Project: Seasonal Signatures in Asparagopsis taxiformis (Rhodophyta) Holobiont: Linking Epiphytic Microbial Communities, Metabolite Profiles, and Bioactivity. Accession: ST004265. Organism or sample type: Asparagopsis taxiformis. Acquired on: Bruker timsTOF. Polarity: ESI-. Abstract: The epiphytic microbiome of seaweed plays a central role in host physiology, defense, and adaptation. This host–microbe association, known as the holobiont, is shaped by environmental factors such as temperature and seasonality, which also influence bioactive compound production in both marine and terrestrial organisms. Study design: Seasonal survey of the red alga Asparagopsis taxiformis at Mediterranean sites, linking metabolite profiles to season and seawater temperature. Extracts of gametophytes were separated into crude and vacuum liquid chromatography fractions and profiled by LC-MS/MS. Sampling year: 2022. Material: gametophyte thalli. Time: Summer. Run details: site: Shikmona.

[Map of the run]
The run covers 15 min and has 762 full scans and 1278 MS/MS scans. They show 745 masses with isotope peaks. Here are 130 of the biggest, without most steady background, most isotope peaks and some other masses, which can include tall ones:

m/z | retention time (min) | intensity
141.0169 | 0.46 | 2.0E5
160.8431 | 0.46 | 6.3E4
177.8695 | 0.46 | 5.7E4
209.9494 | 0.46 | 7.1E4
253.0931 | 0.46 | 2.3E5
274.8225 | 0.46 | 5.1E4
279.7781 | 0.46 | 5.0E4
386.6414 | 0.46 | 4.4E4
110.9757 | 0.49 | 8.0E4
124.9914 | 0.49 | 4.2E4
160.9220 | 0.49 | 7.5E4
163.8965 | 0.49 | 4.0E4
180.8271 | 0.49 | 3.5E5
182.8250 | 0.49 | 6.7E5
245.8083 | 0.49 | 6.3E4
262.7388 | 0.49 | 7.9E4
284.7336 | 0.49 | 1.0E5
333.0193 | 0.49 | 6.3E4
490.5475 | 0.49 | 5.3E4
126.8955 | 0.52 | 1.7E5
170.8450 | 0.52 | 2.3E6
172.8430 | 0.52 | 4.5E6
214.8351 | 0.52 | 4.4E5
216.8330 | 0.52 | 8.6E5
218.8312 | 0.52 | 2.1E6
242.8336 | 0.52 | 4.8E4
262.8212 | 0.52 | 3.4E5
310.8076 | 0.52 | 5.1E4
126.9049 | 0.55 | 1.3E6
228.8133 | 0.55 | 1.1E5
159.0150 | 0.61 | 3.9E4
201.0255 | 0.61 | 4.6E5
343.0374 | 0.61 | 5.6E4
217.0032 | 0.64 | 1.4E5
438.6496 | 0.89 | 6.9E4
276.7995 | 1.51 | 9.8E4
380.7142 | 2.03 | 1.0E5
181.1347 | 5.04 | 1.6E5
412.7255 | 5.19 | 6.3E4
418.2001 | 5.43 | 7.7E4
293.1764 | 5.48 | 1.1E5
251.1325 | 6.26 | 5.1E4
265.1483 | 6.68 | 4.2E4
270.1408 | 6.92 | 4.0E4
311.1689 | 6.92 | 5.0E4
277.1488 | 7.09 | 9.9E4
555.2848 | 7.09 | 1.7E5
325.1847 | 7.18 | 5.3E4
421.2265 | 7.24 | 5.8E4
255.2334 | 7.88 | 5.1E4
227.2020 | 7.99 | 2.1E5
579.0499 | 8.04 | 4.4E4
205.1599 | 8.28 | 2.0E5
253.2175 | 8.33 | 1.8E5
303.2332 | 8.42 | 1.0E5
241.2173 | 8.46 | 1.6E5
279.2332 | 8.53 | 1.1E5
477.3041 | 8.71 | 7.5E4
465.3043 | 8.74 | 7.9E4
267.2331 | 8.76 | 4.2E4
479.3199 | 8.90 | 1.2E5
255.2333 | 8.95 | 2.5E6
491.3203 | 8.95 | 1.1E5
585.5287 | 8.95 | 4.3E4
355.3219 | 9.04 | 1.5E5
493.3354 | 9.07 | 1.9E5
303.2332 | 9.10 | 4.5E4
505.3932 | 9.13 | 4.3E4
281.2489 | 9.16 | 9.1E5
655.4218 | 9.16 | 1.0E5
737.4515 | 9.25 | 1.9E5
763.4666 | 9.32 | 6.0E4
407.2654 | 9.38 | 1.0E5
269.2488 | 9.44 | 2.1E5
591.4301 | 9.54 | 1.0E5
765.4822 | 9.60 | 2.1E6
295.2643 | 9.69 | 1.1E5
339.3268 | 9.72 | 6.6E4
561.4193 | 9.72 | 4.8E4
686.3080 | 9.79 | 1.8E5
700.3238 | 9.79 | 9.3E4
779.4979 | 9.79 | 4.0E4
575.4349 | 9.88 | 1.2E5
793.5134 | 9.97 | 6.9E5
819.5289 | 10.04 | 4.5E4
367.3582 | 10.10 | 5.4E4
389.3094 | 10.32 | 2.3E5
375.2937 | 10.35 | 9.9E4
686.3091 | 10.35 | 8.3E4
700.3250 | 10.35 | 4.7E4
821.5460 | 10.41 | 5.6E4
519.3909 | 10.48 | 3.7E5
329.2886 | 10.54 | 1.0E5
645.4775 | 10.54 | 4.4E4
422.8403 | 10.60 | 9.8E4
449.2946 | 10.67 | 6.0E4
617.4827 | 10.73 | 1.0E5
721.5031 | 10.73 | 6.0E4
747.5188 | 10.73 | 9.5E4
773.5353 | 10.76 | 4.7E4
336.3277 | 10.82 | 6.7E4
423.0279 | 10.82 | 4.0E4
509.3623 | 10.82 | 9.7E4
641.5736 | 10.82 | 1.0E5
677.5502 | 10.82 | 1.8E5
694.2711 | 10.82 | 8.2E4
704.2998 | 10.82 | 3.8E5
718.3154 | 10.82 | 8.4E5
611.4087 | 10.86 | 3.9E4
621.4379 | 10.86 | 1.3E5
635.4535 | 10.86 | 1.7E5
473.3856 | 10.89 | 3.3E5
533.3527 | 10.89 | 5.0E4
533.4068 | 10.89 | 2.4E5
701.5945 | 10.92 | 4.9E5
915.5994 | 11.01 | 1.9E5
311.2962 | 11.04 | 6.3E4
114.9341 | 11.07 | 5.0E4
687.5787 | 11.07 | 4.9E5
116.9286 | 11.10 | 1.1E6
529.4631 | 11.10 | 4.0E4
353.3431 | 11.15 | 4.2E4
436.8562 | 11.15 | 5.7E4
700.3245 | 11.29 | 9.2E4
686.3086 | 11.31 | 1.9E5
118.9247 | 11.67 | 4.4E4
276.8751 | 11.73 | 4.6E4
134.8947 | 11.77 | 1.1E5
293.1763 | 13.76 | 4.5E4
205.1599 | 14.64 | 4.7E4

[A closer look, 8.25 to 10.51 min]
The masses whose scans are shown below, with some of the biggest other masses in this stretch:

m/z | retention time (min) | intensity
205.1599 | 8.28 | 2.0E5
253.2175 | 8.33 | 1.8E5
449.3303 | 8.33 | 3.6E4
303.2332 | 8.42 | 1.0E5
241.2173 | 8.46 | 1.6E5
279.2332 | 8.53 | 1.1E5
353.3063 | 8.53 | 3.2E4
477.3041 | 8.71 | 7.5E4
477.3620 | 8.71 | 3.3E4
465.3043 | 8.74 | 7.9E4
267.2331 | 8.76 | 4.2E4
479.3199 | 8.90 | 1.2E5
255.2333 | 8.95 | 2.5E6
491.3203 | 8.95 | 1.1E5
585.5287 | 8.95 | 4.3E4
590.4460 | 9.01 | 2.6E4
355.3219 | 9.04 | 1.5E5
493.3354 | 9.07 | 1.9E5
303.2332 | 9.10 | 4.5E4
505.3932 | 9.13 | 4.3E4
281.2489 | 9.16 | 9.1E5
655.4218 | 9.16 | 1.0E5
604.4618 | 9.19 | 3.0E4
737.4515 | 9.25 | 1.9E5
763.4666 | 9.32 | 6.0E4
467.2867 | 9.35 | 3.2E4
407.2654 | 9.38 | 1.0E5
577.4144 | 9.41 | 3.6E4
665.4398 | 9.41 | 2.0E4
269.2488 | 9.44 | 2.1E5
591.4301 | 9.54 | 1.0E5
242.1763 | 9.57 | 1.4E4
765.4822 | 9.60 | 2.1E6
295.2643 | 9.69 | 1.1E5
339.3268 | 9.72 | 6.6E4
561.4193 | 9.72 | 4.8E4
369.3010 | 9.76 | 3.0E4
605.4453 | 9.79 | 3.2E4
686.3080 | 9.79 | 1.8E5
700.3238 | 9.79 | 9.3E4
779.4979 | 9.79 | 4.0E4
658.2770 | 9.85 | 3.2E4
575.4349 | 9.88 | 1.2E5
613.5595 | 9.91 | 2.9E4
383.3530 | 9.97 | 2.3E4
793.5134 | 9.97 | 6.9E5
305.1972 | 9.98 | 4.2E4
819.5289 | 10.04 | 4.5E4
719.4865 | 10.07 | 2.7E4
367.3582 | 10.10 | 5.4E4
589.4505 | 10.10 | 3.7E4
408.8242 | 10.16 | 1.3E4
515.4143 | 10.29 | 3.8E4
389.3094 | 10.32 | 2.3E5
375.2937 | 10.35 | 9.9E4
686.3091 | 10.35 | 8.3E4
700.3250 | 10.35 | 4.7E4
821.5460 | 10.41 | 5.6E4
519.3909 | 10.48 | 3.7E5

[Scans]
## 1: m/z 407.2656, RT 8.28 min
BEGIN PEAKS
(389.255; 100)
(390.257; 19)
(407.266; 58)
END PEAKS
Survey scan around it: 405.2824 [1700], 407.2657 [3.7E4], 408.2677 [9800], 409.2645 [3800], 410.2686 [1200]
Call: Ion formula probably C20H39O8-. A better scan would help confirm this.
Assigned peaks: m/z 407.266 precursor; m/z 389.255 C20H37O7- (H2O lost)

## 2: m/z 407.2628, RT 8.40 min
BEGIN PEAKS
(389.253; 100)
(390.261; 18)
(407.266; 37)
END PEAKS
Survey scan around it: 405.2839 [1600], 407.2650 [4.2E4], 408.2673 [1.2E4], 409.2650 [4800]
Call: Ion formula probably C24H39O3S-. A better scan would help confirm this.
Assigned peaks: m/z 407.266 precursor; m/z 390.261 C24H38O2S-•; m/z 389.253 C24H37O2S- (H2O lost)

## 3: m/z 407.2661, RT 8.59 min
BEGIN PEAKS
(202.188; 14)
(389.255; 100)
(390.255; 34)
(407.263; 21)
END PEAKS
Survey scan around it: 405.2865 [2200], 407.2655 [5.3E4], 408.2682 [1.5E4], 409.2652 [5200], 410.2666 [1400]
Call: Ion formula probably C20H39O8-. A better scan would help confirm this.
Assigned peaks: m/z 407.263 precursor; m/z 389.255 C20H37O7- (H2O lost)

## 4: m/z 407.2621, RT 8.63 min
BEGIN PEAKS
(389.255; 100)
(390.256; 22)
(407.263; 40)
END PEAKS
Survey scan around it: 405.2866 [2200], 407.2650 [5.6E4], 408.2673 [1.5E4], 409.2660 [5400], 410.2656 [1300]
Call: Ion formula probably C24H39O3S-. A better scan would help confirm this.

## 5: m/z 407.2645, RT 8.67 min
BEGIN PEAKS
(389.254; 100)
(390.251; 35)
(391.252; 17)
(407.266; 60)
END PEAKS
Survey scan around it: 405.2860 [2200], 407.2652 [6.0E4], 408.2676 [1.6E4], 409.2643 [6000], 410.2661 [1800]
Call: Ion formula probably C20H39O8-. A better scan would help confirm this.
Assigned peaks: m/z 407.266 precursor; m/z 389.254 C20H37O7- (H2O lost)

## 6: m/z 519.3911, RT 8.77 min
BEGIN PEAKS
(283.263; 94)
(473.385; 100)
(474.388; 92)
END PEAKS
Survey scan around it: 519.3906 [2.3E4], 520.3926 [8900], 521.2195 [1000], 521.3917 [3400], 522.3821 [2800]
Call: Ion formula probably C28H55O8-. A better scan would help confirm this.

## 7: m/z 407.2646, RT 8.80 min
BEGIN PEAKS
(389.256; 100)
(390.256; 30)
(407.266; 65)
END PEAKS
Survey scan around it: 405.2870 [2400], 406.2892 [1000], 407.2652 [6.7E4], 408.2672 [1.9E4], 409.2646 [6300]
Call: Ion formula probably C20H39O8-. A better scan would help confirm this.
Assigned peaks: m/z 407.266 precursor; m/z 389.256 C20H37O7- (H2O lost)

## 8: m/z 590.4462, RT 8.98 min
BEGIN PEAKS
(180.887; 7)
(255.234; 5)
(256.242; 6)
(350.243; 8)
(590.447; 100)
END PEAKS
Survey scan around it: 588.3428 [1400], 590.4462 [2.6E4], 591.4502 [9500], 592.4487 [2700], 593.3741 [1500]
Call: Ion formula probably C32H64NO6S-.

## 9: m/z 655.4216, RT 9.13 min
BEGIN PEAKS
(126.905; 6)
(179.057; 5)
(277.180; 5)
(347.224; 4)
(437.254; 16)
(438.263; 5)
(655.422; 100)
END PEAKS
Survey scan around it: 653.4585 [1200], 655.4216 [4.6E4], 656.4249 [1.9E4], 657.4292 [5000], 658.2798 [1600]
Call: Tentatively CC(C)(C)c1cc(CCC(=O)OCC(CO)(CO)COC(=O)CCc2cc(C(C)(C)C)c(O)c(C(C)(C)C)c2)cc(C(C)(C)C)c1O or a related isomer (C39H60O8, [M-H]-). Class: Benzene and substituted derivatives.
Assigned peaks: m/z 655.422 precursor; m/z 438.263 C24H38O7-•; m/z 437.254 C24H37O7-; m/z 347.224 C21H31O4-; m/z 277.180 C17H25O3-; m/z 179.057 C6H11O6-
Possible structures for C39H60O8 [M-H]- (probability): CC(C)(C)c1cc(CCC(=O)OCC(CO)(CO)COC(=O)CCc2cc(C(C)(C)C)c(O)c(C(C)(C)C)c2)cc(C(C)(C)C)c1O (45%); CC(C)(C)c1cc(CCC(=O)OCOCCCOCOC(=O)CCc2cc(C(C)(C)C)c(O)c(C(C)(C)C)c2)cc(C(C)(C)C)c1O (8%); CC(COCOC(=O)CCc1cc(C(C)(C)C)c(O)c(C(C)(C)C)c1)OCOC(=O)CCc1cc(C(C)(C)C)c(O)c(C(C)(C)C)c1 (5%); not listed (42%)

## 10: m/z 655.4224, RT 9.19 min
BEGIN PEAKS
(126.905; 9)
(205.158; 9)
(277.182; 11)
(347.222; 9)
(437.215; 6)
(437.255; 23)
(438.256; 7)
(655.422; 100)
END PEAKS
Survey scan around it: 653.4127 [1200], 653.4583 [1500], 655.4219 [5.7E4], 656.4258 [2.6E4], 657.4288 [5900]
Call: Tentatively CC(C)(C)c1cc(CCC(=O)OCC(CO)(CO)COC(=O)CCc2cc(C(C)(C)C)c(O)c(C(C)(C)C)c2)cc(C(C)(C)C)c1O or a related isomer (C39H60O8, [M-H]-). Class: Benzene and substituted derivatives.
Assigned peaks: m/z 655.422 precursor; m/z 437.255 C24H37O7-; m/z 347.222 C21H31O4-; m/z 277.182 C17H25O3-
Possible structures for C39H60O8 [M-H]- (probability): CC(C)(C)c1cc(CCC(=O)OCC(CO)(CO)COC(=O)CCc2cc(C(C)(C)C)c(O)c(C(C)(C)C)c2)cc(C(C)(C)C)c1O (45%); CC(C)(C)c1cc(CCC(=O)OCOCCCOCOC(=O)CCc2cc(C(C)(C)C)c(O)c(C(C)(C)C)c2)cc(C(C)(C)C)c1O (8%); CC(COCOC(=O)CCc1cc(C(C)(C)C)c(O)c(C(C)(C)C)c1)OCOC(=O)CCc1cc(C(C)(C)C)c(O)c(C(C)(C)C)c1 (5%); not listed (42%)

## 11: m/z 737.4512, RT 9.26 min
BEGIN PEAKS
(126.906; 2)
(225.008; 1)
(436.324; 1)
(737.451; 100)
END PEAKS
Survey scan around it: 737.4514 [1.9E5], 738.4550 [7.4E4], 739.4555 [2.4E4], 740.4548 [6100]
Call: Ion formula probably C37H69O12S-.

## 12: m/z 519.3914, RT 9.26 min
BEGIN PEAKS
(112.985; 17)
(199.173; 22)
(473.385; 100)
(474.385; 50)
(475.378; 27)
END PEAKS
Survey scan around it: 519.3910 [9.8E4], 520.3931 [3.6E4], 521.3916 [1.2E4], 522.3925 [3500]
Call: The ion is C28H55O8-. A better scan would help confirm this. Much of the strong signal is not assigned to this ion.

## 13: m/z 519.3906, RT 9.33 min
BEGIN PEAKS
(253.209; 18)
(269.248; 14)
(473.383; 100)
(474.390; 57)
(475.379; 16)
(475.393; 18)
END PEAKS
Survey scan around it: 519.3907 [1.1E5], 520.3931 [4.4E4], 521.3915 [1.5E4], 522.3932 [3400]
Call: Ion formula probably C28H55O8-. A better scan would help confirm this.
Assigned peaks: m/z 473.383 C27H53O6- (CH2O2 lost); m/z 269.248 C17H33O2-

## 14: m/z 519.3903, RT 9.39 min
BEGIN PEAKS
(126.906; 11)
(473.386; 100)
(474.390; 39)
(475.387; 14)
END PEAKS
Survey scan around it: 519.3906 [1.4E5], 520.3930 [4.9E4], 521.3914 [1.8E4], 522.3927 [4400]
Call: Ion formula probably C28H55O8-. A better scan would help confirm this.
Assigned peaks: m/z 473.386 C27H53O6- (CH2O2 lost)

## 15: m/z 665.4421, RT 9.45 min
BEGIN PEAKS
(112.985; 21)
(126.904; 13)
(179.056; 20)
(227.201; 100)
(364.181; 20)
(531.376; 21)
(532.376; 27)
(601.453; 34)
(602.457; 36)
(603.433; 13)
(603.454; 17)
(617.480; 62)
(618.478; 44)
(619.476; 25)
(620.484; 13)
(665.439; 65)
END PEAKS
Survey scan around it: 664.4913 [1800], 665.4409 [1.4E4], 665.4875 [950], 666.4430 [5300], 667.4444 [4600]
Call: The ion is C34H66O10P-. A better scan would help confirm this. Much of the strong signal is not assigned to this ion.

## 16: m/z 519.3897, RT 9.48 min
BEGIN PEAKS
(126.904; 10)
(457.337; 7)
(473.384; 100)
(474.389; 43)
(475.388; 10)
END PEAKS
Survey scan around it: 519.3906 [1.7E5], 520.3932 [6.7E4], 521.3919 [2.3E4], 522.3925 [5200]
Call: Ion formula probably C28H55O8-. A better scan would help confirm this.
Assigned peaks: m/z 473.384 C27H53O6- (CH2O2 lost)

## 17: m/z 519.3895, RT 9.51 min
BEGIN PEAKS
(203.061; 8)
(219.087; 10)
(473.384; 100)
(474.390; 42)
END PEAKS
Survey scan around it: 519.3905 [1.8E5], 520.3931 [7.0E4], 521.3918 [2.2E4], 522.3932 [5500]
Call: Ion formula probably C28H55O8-.
Assigned peaks: m/z 473.384 C27H53O6- (CH2O2 lost); m/z 219.087 C9H15O6-

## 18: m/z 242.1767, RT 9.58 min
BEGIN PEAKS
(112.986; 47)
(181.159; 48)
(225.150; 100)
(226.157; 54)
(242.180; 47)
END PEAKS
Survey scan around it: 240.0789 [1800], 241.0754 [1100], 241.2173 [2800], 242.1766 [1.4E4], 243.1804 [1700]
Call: Ion C13H24NO3-, likely [M-H]- of C13H25NO3; structure open. Class: Fatty Acyls.
Assigned peaks: m/z 225.150 C13H21O3- (NH3 lost); m/z 181.159 C12H21O- (CH3NO2 lost)
Possible structures for C13H25NO3 [M-H]- (probability): 13-amino-13-oxotridecanoic acid, NC(=O)CCCCCCCCCCCC(=O)O (in silico) (18%); not listed (82%)

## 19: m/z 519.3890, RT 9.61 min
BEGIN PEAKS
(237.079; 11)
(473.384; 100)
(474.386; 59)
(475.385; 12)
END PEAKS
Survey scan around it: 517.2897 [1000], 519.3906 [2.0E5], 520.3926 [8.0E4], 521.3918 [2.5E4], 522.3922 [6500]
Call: The ion is C28H55O8-. A better scan would help confirm this.
Assigned peaks: m/z 473.384 C27H53O6- (CH2O2 lost)

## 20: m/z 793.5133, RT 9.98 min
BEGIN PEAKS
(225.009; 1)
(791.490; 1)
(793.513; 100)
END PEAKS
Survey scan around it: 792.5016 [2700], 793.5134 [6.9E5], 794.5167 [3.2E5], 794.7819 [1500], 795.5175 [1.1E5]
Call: The ion is C41H77O12S-. A better scan would help confirm this.

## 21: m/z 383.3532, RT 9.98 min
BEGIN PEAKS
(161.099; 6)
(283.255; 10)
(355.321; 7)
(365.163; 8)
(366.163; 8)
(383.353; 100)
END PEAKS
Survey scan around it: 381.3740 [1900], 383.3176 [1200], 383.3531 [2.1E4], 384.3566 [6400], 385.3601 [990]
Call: Ion formula probably C24H47O3-.

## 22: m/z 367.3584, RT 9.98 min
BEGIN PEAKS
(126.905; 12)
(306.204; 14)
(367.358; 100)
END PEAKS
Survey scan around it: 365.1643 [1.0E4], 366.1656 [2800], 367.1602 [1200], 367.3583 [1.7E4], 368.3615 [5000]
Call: Ion formula probably C24H47O2-.

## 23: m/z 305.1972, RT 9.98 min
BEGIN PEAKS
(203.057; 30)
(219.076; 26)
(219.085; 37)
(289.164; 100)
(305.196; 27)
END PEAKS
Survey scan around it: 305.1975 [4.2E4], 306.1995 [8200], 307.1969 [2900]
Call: Ion formula probably C15H29O6-. A better scan would help confirm this.

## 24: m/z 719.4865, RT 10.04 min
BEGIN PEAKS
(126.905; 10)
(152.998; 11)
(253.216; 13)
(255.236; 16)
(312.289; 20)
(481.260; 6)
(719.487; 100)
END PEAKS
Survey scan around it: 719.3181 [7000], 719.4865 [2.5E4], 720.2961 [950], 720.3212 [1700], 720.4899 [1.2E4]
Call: The ion is C38H72O10P-. A better scan would help confirm this.

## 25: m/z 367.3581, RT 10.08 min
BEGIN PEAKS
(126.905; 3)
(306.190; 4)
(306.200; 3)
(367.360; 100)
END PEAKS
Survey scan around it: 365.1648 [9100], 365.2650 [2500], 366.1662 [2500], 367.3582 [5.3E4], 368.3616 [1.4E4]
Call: The ion is C24H47O2-. A better scan would help confirm this.

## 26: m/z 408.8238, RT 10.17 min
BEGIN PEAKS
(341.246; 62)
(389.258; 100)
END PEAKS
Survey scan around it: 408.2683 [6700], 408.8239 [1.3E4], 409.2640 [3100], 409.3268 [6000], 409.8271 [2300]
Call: Reads as multiply charged ion. This ion alone may not settle the call. The spectrum may be mixed.

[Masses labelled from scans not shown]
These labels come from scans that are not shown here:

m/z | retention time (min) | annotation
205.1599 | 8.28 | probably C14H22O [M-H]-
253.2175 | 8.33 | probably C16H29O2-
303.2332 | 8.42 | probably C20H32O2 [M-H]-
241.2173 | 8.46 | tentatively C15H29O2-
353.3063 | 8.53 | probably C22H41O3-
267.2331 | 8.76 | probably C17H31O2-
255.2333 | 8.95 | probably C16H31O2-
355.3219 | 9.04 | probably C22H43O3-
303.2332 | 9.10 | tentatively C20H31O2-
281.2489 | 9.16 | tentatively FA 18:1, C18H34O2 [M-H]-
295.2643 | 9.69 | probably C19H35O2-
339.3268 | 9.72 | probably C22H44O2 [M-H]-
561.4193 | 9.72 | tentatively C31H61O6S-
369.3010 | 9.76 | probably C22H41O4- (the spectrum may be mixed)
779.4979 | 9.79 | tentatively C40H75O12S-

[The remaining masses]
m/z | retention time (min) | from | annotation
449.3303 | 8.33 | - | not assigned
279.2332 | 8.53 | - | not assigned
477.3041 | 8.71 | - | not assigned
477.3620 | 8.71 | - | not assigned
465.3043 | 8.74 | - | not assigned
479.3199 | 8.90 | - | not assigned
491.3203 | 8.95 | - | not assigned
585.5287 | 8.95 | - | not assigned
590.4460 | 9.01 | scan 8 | tentatively C32H64NO6S-
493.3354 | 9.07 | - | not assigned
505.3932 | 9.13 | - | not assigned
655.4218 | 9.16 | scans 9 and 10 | tentatively CC(C)(C)c1cc(CCC(=O)OCC(CO)(CO)COC(=O)CCc2cc(C(C)(C)C)c(O)c(C(C)(C)C)c2)cc(C(C)(C)C)c1O or an isomer, C39H60O8 [M-H]-, usually a lab contaminant
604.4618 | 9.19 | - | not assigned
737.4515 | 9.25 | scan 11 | tentatively C37H69O12S-
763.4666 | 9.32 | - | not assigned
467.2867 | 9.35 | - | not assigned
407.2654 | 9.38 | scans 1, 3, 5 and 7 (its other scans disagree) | tentatively C20H39O8-
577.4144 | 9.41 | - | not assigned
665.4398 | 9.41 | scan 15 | probably C34H66O10P- (the spectrum may be mixed)
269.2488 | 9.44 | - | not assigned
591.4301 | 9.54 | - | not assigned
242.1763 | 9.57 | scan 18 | probably C13H25NO3 [M-H]-
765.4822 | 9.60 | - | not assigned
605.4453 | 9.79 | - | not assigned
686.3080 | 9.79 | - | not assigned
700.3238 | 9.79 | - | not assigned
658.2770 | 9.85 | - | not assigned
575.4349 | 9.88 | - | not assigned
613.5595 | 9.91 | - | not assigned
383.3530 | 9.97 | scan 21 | tentatively C24H47O3-
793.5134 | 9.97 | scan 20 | probably C41H77O12S-
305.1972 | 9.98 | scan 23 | tentatively C15H29O6-
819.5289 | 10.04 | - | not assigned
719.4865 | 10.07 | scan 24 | probably C38H72O10P-
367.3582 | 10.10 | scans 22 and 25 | tentatively C24H47O2-
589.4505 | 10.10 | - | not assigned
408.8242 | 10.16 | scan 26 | probably a multiply charged ion
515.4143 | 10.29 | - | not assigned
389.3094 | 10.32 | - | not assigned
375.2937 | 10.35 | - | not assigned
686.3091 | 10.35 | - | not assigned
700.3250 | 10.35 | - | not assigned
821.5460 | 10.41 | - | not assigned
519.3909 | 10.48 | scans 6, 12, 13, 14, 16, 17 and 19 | tentatively C28H55O8-